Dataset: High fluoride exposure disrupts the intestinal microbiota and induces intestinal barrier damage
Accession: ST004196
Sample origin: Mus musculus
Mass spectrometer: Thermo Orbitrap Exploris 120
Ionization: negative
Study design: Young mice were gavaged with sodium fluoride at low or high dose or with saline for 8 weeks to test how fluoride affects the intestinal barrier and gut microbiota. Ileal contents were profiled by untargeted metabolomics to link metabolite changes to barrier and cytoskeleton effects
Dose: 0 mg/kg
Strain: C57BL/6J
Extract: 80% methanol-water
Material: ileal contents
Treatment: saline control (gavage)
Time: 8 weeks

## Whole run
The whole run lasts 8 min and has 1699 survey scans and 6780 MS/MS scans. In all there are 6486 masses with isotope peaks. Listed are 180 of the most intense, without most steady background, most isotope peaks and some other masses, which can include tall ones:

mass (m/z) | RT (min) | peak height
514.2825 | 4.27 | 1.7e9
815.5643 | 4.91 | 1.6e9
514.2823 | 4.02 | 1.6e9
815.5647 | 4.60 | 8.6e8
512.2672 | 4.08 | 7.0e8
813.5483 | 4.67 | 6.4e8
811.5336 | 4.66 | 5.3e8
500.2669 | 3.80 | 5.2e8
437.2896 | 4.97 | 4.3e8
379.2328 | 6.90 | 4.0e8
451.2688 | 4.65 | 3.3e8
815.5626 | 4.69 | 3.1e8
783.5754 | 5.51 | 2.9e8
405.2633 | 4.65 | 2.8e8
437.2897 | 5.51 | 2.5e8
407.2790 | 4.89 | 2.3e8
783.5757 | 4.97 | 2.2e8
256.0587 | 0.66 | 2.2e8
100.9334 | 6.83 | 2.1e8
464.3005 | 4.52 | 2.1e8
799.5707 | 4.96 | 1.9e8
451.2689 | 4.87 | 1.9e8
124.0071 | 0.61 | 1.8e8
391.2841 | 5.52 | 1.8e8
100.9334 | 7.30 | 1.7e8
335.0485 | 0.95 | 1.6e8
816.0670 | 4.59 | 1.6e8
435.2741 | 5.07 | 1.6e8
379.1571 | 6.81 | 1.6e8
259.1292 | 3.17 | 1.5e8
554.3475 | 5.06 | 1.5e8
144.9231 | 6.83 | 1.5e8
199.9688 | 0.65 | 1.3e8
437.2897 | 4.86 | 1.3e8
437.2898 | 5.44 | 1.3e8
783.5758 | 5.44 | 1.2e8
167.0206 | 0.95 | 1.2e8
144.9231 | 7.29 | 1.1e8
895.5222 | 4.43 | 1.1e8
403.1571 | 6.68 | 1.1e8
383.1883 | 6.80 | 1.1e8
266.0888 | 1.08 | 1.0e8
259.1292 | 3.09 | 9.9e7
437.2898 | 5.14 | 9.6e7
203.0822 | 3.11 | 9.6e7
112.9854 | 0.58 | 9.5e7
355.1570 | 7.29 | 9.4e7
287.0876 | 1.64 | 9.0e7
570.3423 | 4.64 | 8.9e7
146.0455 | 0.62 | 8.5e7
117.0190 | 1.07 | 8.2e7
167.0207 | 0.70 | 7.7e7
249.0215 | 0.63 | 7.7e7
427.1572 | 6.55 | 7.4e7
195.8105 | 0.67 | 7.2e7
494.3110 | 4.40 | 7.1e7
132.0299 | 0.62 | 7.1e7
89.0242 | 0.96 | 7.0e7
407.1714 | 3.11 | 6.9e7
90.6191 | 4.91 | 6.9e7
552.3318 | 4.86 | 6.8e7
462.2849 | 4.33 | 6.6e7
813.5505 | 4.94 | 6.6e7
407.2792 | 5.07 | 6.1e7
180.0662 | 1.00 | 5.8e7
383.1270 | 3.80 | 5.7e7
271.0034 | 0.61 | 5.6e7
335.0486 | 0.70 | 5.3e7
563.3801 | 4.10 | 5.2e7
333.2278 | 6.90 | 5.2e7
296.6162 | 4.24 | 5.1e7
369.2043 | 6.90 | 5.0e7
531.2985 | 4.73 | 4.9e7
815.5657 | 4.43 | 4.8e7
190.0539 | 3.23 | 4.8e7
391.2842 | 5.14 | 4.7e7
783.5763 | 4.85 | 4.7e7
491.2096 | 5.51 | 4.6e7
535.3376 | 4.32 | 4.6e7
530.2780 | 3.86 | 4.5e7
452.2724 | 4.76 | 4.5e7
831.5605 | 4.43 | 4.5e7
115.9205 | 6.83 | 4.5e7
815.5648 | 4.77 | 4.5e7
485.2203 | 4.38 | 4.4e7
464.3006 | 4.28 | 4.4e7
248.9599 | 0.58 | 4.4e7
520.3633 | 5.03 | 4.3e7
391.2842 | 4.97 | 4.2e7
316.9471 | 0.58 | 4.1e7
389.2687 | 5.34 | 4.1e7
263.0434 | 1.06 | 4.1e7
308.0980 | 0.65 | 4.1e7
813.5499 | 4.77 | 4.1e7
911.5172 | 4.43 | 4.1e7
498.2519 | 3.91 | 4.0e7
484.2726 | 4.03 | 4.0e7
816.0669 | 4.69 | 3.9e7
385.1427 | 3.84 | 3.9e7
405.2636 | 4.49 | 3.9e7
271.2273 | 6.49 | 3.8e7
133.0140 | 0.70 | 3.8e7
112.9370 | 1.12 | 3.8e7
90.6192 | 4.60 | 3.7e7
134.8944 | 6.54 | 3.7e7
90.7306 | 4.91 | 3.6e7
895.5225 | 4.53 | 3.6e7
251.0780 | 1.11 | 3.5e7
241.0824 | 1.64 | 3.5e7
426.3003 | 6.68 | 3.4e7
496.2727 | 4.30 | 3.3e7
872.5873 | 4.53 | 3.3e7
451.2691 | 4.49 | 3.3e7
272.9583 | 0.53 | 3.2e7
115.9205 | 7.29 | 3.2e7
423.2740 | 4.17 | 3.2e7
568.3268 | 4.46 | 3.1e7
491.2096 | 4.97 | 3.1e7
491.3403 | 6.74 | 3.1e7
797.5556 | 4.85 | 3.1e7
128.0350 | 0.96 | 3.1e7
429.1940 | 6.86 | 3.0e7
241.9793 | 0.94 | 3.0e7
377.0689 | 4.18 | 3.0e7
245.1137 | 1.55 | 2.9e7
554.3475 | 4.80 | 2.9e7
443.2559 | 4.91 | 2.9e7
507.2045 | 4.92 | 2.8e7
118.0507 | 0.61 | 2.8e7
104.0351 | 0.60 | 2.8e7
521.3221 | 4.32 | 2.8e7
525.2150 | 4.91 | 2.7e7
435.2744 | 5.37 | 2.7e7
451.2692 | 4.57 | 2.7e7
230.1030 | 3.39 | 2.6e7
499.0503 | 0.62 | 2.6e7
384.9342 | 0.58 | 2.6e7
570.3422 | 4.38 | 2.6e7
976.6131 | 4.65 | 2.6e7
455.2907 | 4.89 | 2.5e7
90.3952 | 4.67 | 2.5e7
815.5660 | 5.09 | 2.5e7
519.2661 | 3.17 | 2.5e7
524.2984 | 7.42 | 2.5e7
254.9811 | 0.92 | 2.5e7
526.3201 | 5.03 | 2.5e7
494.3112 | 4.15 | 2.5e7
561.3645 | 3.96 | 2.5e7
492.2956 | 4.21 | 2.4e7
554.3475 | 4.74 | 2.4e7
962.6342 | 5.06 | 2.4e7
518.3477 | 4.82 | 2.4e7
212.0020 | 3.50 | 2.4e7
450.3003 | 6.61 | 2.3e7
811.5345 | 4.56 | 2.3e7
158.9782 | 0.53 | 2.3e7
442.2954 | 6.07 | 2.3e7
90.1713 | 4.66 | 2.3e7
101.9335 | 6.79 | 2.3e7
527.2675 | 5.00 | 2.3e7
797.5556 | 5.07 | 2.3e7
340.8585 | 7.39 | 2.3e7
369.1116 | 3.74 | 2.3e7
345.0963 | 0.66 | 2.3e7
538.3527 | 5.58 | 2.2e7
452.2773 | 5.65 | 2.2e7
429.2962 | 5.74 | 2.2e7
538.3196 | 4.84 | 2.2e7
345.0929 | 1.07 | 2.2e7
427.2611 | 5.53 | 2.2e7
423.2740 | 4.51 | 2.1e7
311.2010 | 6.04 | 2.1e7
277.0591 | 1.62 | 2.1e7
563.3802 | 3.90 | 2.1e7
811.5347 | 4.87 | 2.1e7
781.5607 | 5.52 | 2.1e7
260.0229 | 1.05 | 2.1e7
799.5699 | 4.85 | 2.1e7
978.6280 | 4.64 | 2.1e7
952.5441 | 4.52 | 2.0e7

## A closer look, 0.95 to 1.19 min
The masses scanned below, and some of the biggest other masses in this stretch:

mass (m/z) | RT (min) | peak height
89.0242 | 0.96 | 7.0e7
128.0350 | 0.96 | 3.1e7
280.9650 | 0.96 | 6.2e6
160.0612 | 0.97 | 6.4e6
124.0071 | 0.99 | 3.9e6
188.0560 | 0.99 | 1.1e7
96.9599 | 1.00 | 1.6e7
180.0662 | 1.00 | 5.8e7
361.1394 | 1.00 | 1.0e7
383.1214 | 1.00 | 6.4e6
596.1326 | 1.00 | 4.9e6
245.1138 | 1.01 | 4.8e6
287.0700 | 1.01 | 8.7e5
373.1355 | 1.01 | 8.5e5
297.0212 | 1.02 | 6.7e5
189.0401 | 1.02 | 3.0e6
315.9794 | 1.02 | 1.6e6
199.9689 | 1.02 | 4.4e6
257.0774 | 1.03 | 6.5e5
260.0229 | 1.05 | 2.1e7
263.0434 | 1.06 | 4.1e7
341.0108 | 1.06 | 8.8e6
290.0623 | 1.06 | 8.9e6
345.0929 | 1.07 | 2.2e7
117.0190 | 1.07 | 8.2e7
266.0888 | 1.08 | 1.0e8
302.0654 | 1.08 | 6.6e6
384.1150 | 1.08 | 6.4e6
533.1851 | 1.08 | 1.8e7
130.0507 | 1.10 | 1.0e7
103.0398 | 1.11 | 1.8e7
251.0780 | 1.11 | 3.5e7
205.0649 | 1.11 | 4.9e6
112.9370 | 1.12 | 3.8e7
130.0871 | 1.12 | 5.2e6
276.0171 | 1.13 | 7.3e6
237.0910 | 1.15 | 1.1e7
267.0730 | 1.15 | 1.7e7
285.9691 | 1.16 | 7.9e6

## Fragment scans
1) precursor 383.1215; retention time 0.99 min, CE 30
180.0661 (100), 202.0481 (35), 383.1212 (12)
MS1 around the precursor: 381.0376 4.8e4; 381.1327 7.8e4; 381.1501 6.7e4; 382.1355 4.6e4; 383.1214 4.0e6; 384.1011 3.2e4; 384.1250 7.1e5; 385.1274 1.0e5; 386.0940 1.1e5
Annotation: Composition C18H20N2NaO6-; not identified further. Another ion of the same compound would help confirm this. Confidence 0.97.
Assigned peaks:
- 180.0661 C9H10NO3-
- 202.0481 C9H9NNaO3- (loss of C9H11NO3)
- 383.1212 C18H20N2NaO6- precursor

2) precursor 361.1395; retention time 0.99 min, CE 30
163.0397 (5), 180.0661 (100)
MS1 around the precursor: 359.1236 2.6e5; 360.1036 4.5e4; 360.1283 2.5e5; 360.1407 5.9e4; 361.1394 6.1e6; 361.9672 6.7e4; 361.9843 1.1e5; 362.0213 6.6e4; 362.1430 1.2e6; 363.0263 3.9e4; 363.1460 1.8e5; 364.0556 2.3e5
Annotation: Composition C18H21N2O6-; not identified further. Confidence 0.99. Likely class: Carboxylic acids and derivatives.
Assigned peaks:
- 163.0397 C9H7O3- (loss of C9H14N2O3)
- 180.0661 C9H10NO3- (loss of C9H11NO3)

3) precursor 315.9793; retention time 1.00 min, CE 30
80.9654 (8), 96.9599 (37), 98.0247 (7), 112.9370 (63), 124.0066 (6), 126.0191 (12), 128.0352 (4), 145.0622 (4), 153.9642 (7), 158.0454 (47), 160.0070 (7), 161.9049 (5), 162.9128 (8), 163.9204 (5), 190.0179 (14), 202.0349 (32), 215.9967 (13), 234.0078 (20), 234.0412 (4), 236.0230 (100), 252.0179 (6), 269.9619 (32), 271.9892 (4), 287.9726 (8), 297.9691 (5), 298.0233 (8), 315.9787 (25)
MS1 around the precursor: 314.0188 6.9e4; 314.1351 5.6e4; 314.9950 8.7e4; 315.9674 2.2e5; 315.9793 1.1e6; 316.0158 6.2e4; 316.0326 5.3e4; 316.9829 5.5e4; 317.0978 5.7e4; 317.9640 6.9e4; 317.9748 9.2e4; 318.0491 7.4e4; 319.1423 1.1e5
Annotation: Candidate ion formulas, none certain: C7H10NO9S2- 0.15. Mass differences fit SO3 to 236.0230.

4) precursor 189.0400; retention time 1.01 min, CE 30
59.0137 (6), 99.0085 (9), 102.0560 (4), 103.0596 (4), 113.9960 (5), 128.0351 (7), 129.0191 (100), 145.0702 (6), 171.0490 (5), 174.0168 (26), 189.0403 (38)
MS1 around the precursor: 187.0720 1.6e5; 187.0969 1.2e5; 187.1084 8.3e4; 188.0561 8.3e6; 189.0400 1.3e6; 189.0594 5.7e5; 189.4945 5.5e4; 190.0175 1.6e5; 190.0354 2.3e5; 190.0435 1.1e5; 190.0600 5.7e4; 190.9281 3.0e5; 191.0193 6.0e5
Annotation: Composition C7H9O6-; not identified further. Confidence 1.00.
Assigned peaks:
- 59.0137 C2H3O2- (loss of C5H6O4)
- 99.0085 C4H3O3- (loss of C3H6O3)
- 129.0191 C5H5O4- (loss of C2H4O2)
- 174.0168 C6H6O6-•
- 189.0403 C7H9O6- precursor

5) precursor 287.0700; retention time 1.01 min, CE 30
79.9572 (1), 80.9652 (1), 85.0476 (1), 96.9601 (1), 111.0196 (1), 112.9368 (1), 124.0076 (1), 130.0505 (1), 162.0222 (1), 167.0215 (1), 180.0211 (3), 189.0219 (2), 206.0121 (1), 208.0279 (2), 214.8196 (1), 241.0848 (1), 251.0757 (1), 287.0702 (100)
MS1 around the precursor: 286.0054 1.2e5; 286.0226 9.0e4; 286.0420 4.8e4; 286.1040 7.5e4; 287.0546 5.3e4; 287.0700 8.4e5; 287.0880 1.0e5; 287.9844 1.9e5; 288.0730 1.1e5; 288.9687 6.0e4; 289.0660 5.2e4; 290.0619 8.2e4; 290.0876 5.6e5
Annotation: Candidate ion formulas, none certain: C11H15N2O5S- 0.89. The first would be C11H16N2O5S as [M-H]-. Under C11H15N2O5S-: assigned product ions: 208.0279 C6H10NO5S-, 206.0121 C6H8NO5S-, 189.0219 C7H9O4S-, 162.0222 C5H8NO3S-, 130.0505 C5H8NO3-, 124.0076 C2H6NO3S-, 111.0196 C4H3N2O2-, 96.9601 HO4S-, 80.9652 HO3S-.

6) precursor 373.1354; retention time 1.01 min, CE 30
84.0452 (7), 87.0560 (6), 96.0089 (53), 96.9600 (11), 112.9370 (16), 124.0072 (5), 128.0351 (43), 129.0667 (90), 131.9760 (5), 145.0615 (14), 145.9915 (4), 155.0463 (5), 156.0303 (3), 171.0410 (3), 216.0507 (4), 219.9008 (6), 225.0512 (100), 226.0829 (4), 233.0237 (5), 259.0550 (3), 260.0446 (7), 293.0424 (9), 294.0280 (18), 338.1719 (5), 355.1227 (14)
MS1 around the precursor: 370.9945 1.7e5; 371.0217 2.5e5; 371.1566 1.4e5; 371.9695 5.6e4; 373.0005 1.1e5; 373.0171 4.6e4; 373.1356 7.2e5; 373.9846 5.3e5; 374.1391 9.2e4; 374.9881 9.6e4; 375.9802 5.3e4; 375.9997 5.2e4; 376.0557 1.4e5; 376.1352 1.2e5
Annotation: Ion C14H21N4O8-, likely [M-H]- of C14H22N4O8; structure open. Confidence 0.97.
Ranked candidates for C14H22N4O8 [M-H]-:
- CC(=O)NC(C)C(=O)NC(CC(=O)O)C(=O)NC(CCC(N)=O)C(=O)O (in silico) (0.16)
- NC(=O)CCC(NC(=O)C(CC(=O)O)NC(=O)C1CC(O)CN1)C(=O)O (in silico) (0.04)
- none of these (0.80)
Assigned peaks:
- 84.0452 C4H6NO-
- 87.0560 C3H7N2O-
- 96.0089 C4H2NO2-
- 128.0351 C5H6NO3-
- 129.0667 C5H9N2O2-
- 145.0615 C5H9N2O3-
- 155.0463 C6H7N2O3-
- 216.0507 C8H10NO6- (loss of C6H11N3O2)
- 225.0512 C9H9N2O5- (loss of C5H12N2O3)
- 226.0829 C9H12N3O4- (loss of C5H9NO4)

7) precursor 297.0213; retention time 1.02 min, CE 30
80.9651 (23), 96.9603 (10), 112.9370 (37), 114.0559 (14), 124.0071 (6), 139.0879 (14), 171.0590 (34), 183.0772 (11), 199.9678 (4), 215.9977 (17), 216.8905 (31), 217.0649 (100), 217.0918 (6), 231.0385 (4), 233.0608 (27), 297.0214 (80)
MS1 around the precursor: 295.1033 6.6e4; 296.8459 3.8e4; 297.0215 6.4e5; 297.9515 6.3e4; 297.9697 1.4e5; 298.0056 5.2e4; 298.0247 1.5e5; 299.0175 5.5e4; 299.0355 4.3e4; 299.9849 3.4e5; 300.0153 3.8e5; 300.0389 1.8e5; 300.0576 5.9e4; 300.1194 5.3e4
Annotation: Ion C8H13N2O6S2-, likely [M-H]- of C8H14N2O6S2; structure open. Confidence 0.98. Likely class: Carboxylic acids and derivatives.
Ranked candidates for C8H14N2O6S2 [M-H]-:
- NC(CSS(=O)(=O)O)C(=O)N1CCCC1C(=O)O (in silico) (0.22)
- none of these (0.78)
Assigned peaks:
- 80.9651 HO3S-
- 96.9603 HO4S-
- 112.9370 HO3S2- (loss of C8H12N2O3)
- 114.0559 C5H8NO2- (loss of C3H5NO4S2)
- 124.0071 C2H6NO3S- (loss of C6H7NO3S)
- 139.0879 C7H11N2O- (loss of CH2O5S2)
- 171.0590 C7H11N2OS- (loss of CH2O5S)
- 183.0772 C8H11N2O3- (loss of H2O3S2)
- 215.9977 C7H6NO5S-
- 217.0649 C8H13N2O3S- (loss of SO3)
- 297.0214 C8H13N2O6S2- precursor

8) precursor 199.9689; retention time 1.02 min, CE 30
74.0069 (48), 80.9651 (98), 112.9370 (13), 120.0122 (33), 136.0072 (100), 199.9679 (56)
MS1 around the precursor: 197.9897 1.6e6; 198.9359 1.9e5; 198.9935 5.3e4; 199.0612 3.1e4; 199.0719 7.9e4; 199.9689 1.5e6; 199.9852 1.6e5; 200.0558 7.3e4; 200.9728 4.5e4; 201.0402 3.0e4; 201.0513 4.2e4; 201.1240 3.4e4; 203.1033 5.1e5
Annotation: [M-H]- of Cysteine-S-sulfate (C3H7NO5S2); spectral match. C(SS(=O)(=O)O)C(N)C(=O)O.
Assigned peaks:
- 74.0069 C2H4NS- (loss of CH2O5S)
- 80.9651 HO3S- (loss of C3H5NO2S)
- 112.9370 HO3S2- (loss of C3H5NO2)
- 120.0122 C3H6NO2S- (loss of SO3)
- 136.0072 C3H6NO3S- (loss of O2S)
- 199.9679 C3H6NO5S2- precursor

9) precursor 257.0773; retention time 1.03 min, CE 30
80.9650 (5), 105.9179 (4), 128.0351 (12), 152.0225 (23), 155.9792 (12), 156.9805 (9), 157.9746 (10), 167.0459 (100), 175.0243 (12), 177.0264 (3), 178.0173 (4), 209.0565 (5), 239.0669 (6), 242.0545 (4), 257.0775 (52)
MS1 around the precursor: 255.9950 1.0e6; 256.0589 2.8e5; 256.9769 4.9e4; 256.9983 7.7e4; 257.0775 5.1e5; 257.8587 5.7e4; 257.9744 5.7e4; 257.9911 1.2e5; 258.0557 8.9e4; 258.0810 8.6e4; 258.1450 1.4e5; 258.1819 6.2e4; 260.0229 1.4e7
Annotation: Ion C10H13N2O6-, likely [M-H]- of C10H14N2O6; structure open. Confidence 0.94.
Assigned peaks:
- 128.0351 C5H6NO3- (loss of C5H7NO3)
- 152.0225 C6H4N2O3-•
- 167.0459 C7H7N2O3- (loss of C3H6O3)
- 175.0243 C6H7O6- (loss of C4H6N2)
- 209.0565 C9H9N2O4- (loss of CH4O2)
- 239.0669 C10H11N2O5- (loss of H2O)
- 257.0775 C10H13N2O6- precursor

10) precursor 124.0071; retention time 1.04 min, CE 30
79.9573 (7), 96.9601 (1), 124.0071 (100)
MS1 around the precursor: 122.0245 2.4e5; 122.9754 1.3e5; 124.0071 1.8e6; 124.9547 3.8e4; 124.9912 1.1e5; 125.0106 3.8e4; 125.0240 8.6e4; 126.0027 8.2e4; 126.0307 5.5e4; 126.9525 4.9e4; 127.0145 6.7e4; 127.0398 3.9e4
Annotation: Ion C2H6NO3S-, likely [M-H]- of C2H7NO3S; structure open. Confidence 0.96.
Ranked candidates for C2H7NO3S [M-H]-:
- Taurine, NCCS(=O)(=O)O (0.22)
- none of these (0.78)

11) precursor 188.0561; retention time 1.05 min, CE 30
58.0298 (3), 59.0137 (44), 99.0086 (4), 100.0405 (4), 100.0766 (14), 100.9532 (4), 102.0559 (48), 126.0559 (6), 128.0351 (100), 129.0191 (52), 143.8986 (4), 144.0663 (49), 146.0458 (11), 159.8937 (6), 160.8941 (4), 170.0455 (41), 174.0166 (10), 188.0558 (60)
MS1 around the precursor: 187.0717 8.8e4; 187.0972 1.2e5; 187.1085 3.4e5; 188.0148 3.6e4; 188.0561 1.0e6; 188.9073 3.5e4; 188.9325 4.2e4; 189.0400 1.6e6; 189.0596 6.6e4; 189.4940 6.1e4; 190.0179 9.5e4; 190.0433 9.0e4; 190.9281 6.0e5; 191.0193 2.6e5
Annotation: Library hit: N-acetyl-dl-glutamic acid; C7H11NO5; [M-H]-; CC(O)=NC(CCC(=O)O)C(=O)O.
Assigned peaks:
- 58.0298 C2H4NO- (loss of C5H6O4)
- 59.0137 C2H3O2- acetate or sugar cross-ring ion
- 100.0405 C4H6NO2- (loss of C3H4O3)
- 100.0766 C5H10NO- (loss of C2O4)
- 102.0559 C4H8NO2- (loss of C3H2O3)
- 126.0559 C6H8NO2- (loss of CH2O3)
- 128.0351 C5H6NO3- (loss of C2H4O2)
- 144.0663 C6H10NO3- (loss of CO2)
- 146.0458 C5H8NO4- (loss of C2H2O)
- 170.0455 C7H8NO4- (loss of H2O)
- 188.0558 C7H10NO5- precursor

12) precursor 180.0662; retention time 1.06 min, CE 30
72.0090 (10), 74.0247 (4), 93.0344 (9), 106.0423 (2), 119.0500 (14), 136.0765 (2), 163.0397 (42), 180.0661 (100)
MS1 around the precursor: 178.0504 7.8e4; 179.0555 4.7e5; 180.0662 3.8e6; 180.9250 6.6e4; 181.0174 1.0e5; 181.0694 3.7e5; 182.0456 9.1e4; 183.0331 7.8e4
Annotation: C9H11NO3, seen as [M-H]-. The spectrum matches Tyrosine, NC(Cc1ccc(O)cc1)C(=O)O (MSI level 2). Stereochemistry is not determined.
Assigned peaks:
- 72.0090 C2H2NO2- (loss of C7H8O)
- 74.0247 C2H4NO2- glycinate
- 93.0344 C6H5O- (loss of C3H5NO2)
- 119.0500 C8H7O- (loss of CH3NO2)
- 136.0765 C8H10NO- (loss of CO2)
- 163.0397 C9H7O3- (loss of NH3)
- 180.0661 C9H10NO3- precursor

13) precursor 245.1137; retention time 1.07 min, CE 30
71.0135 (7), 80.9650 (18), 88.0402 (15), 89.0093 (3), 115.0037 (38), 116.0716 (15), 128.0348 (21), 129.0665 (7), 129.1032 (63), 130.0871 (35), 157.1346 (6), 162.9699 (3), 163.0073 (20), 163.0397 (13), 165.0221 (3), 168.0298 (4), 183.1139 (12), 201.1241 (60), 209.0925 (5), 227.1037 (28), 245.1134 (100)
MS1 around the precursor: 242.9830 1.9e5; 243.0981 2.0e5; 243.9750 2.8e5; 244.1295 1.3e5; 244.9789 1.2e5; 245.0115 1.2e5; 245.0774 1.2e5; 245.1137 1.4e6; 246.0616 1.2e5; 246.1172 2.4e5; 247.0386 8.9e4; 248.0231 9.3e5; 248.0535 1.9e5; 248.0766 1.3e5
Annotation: Ion C10H17N2O5-, likely [M-H]- of C10H18N2O5; structure open. Confidence 0.95. Likely class: Carboxylic acids and derivatives.
Ranked candidates for C10H18N2O5 [M-H]-:
- Ile-Asp, CCC(C)C(N)C(=O)NC(CC(=O)O)C(=O)O (0.25)
- Leu-Asp, CC(C)CC(N)C(=O)NC(CC(=O)O)C(=O)O (0.19)
- none of these (0.56)
Assigned peaks:
- 71.0135 C3H3O2- (loss of C7H14N2O3)
- 88.0402 C3H6NO2- (loss of C7H11NO3)
- 115.0037 C4H3O4- (loss of C6H14N2O)
- 116.0716 C5H10NO2- (loss of C5H7NO3)
- 128.0348 C5H6NO3- (loss of C5H11NO2)
- 129.0665 C5H9N2O2- (loss of C5H8O3)
- 129.1032 C6H13N2O- (loss of C4H4O4)
- 130.0871 C6H12NO2- (loss of C4H5NO3)
- 157.1346 C8H17N2O- (loss of C2O4)
- 163.0397 C9H7O3-
- 168.0298 C7H6NO4-
- 183.1139 C9H15N2O2- (loss of CH2O3)
- 201.1241 C9H17N2O3- (loss of CO2)
- 209.0925 C10H13N2O3- (loss of 2 H2O)
- 227.1037 C10H15N2O4- (loss of H2O)
- 245.1134 C10H17N2O5- precursor

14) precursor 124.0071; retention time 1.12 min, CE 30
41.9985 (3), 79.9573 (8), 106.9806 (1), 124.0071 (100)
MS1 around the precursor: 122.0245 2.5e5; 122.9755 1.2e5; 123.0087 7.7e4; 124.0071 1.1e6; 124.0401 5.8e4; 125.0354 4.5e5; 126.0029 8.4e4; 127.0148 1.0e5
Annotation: [M-H]- of C2H7NO3S: Taurine, NCCS(=O)(=O)O, or an isomer much like it. Confidence 0.93. Likely class: Organic sulfonic acids and derivatives.
Ranked candidates for C2H7NO3S [M-H]-:
- Taurine, NCCS(=O)(=O)O (0.47)
- none of these (0.53)
Assigned peaks:
- 41.9985 CNO-
- 106.9806 C2H3O3S- (loss of NH3)
- 124.0071 C2H6NO3S- precursor

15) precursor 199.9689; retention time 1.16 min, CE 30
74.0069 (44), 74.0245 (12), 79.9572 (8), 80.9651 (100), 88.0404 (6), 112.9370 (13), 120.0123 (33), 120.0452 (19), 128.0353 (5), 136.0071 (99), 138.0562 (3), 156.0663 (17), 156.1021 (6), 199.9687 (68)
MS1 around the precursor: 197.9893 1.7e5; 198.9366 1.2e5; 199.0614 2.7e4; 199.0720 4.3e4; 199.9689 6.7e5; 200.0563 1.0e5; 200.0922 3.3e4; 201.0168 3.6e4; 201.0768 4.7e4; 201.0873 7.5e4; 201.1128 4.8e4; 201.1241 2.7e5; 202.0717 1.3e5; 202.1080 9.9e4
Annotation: Putatively Cysteine-S-sulfate (C3H7NO5S2, [M-H]-): O=S(=O)(O)SCC(N)C(=O)O Stereochemistry is not determined. (Organic acids and derivatives / Carboxylic acids and derivatives).
Assigned peaks:
- 74.0069 C2H4NS- (loss of CH2O5S)
- 80.9651 HO3S- (loss of C3H5NO2S)
- 112.9370 HO3S2- (loss of C3H5NO2)
- 120.0123 C3H6NO2S- (loss of SO3)
- 136.0071 C3H6NO3S- (loss of O2S)
- 199.9687 C3H6NO5S2- precursor

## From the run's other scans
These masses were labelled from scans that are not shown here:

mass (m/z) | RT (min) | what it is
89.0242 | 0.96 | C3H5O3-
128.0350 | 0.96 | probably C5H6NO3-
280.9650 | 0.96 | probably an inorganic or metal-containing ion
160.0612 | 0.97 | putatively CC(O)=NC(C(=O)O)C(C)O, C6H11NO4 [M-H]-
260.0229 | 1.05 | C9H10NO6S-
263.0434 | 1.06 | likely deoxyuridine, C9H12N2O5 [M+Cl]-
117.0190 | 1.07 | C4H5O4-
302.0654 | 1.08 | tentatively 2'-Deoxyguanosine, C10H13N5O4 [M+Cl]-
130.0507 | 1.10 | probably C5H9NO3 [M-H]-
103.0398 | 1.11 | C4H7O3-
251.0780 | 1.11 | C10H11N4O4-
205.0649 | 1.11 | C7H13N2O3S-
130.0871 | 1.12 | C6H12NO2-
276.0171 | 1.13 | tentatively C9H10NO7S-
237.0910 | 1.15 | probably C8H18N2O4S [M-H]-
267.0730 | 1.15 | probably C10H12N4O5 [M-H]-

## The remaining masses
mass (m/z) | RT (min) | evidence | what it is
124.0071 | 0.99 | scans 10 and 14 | Taurine or an isomer, C2H7NO3S [M-H]-
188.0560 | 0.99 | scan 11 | putatively N-acetyl-dl-glutamic acid, C7H11NO5 [M-H]-
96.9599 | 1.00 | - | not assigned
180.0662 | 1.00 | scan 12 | putatively Tyrosine, C9H11NO3 [M-H]-
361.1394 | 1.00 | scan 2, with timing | probably [2M-H]- of the molecule that gives 180.0662 (putatively Tyrosine)
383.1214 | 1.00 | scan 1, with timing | probably [2M+Na-2H]- of the molecule that gives 180.0662 (putatively Tyrosine)
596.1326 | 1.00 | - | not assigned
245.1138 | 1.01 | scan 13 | probably C10H18N2O5 [M-H]-
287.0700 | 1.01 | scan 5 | not assigned
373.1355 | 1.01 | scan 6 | probably C14H22N4O8 [M-H]-
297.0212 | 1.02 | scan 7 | probably C8H14N2O6S2 [M-H]-
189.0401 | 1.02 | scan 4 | C7H9O6-
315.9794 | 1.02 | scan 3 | not assigned
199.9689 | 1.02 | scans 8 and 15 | putatively Cysteine-S-sulfate, C3H7NO5S2 [M-H]-
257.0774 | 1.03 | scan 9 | probably C10H14N2O6 [M-H]-
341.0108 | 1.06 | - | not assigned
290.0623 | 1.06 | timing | probably [M+NO3]- of the molecule that gives 263.0434 (likely deoxyuridine)
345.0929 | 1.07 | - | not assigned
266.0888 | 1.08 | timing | probably [M-H]- of the molecule that gives 302.0654 (tentatively 2'-Deoxyguanosine)
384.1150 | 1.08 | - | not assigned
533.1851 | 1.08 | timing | probably [2M-H]- of the molecule that gives 302.0654 (tentatively 2'-Deoxyguanosine)
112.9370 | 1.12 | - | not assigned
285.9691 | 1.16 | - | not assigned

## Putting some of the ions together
- At 1.00 min, 3 masses probably come from one molecule, putatively Tyrosine (C9H11NO3): 180.0662 [M-H]-, 361.1394 [2M-H]- and 383.1214 [2M+Na-2H]-.
- At 1.06 min, 2 masses probably come from one molecule, likely deoxyuridine (C9H12N2O5): 263.0434 [M+Cl]- and 290.0623 [M+NO3]-.
- At 1.08 min, 3 masses probably come from one molecule, tentatively 2'-Deoxyguanosine (C10H13N5O4): 302.0654 [M+Cl]-, 266.0888 [M-H]- and 533.1851 [2M-H]-.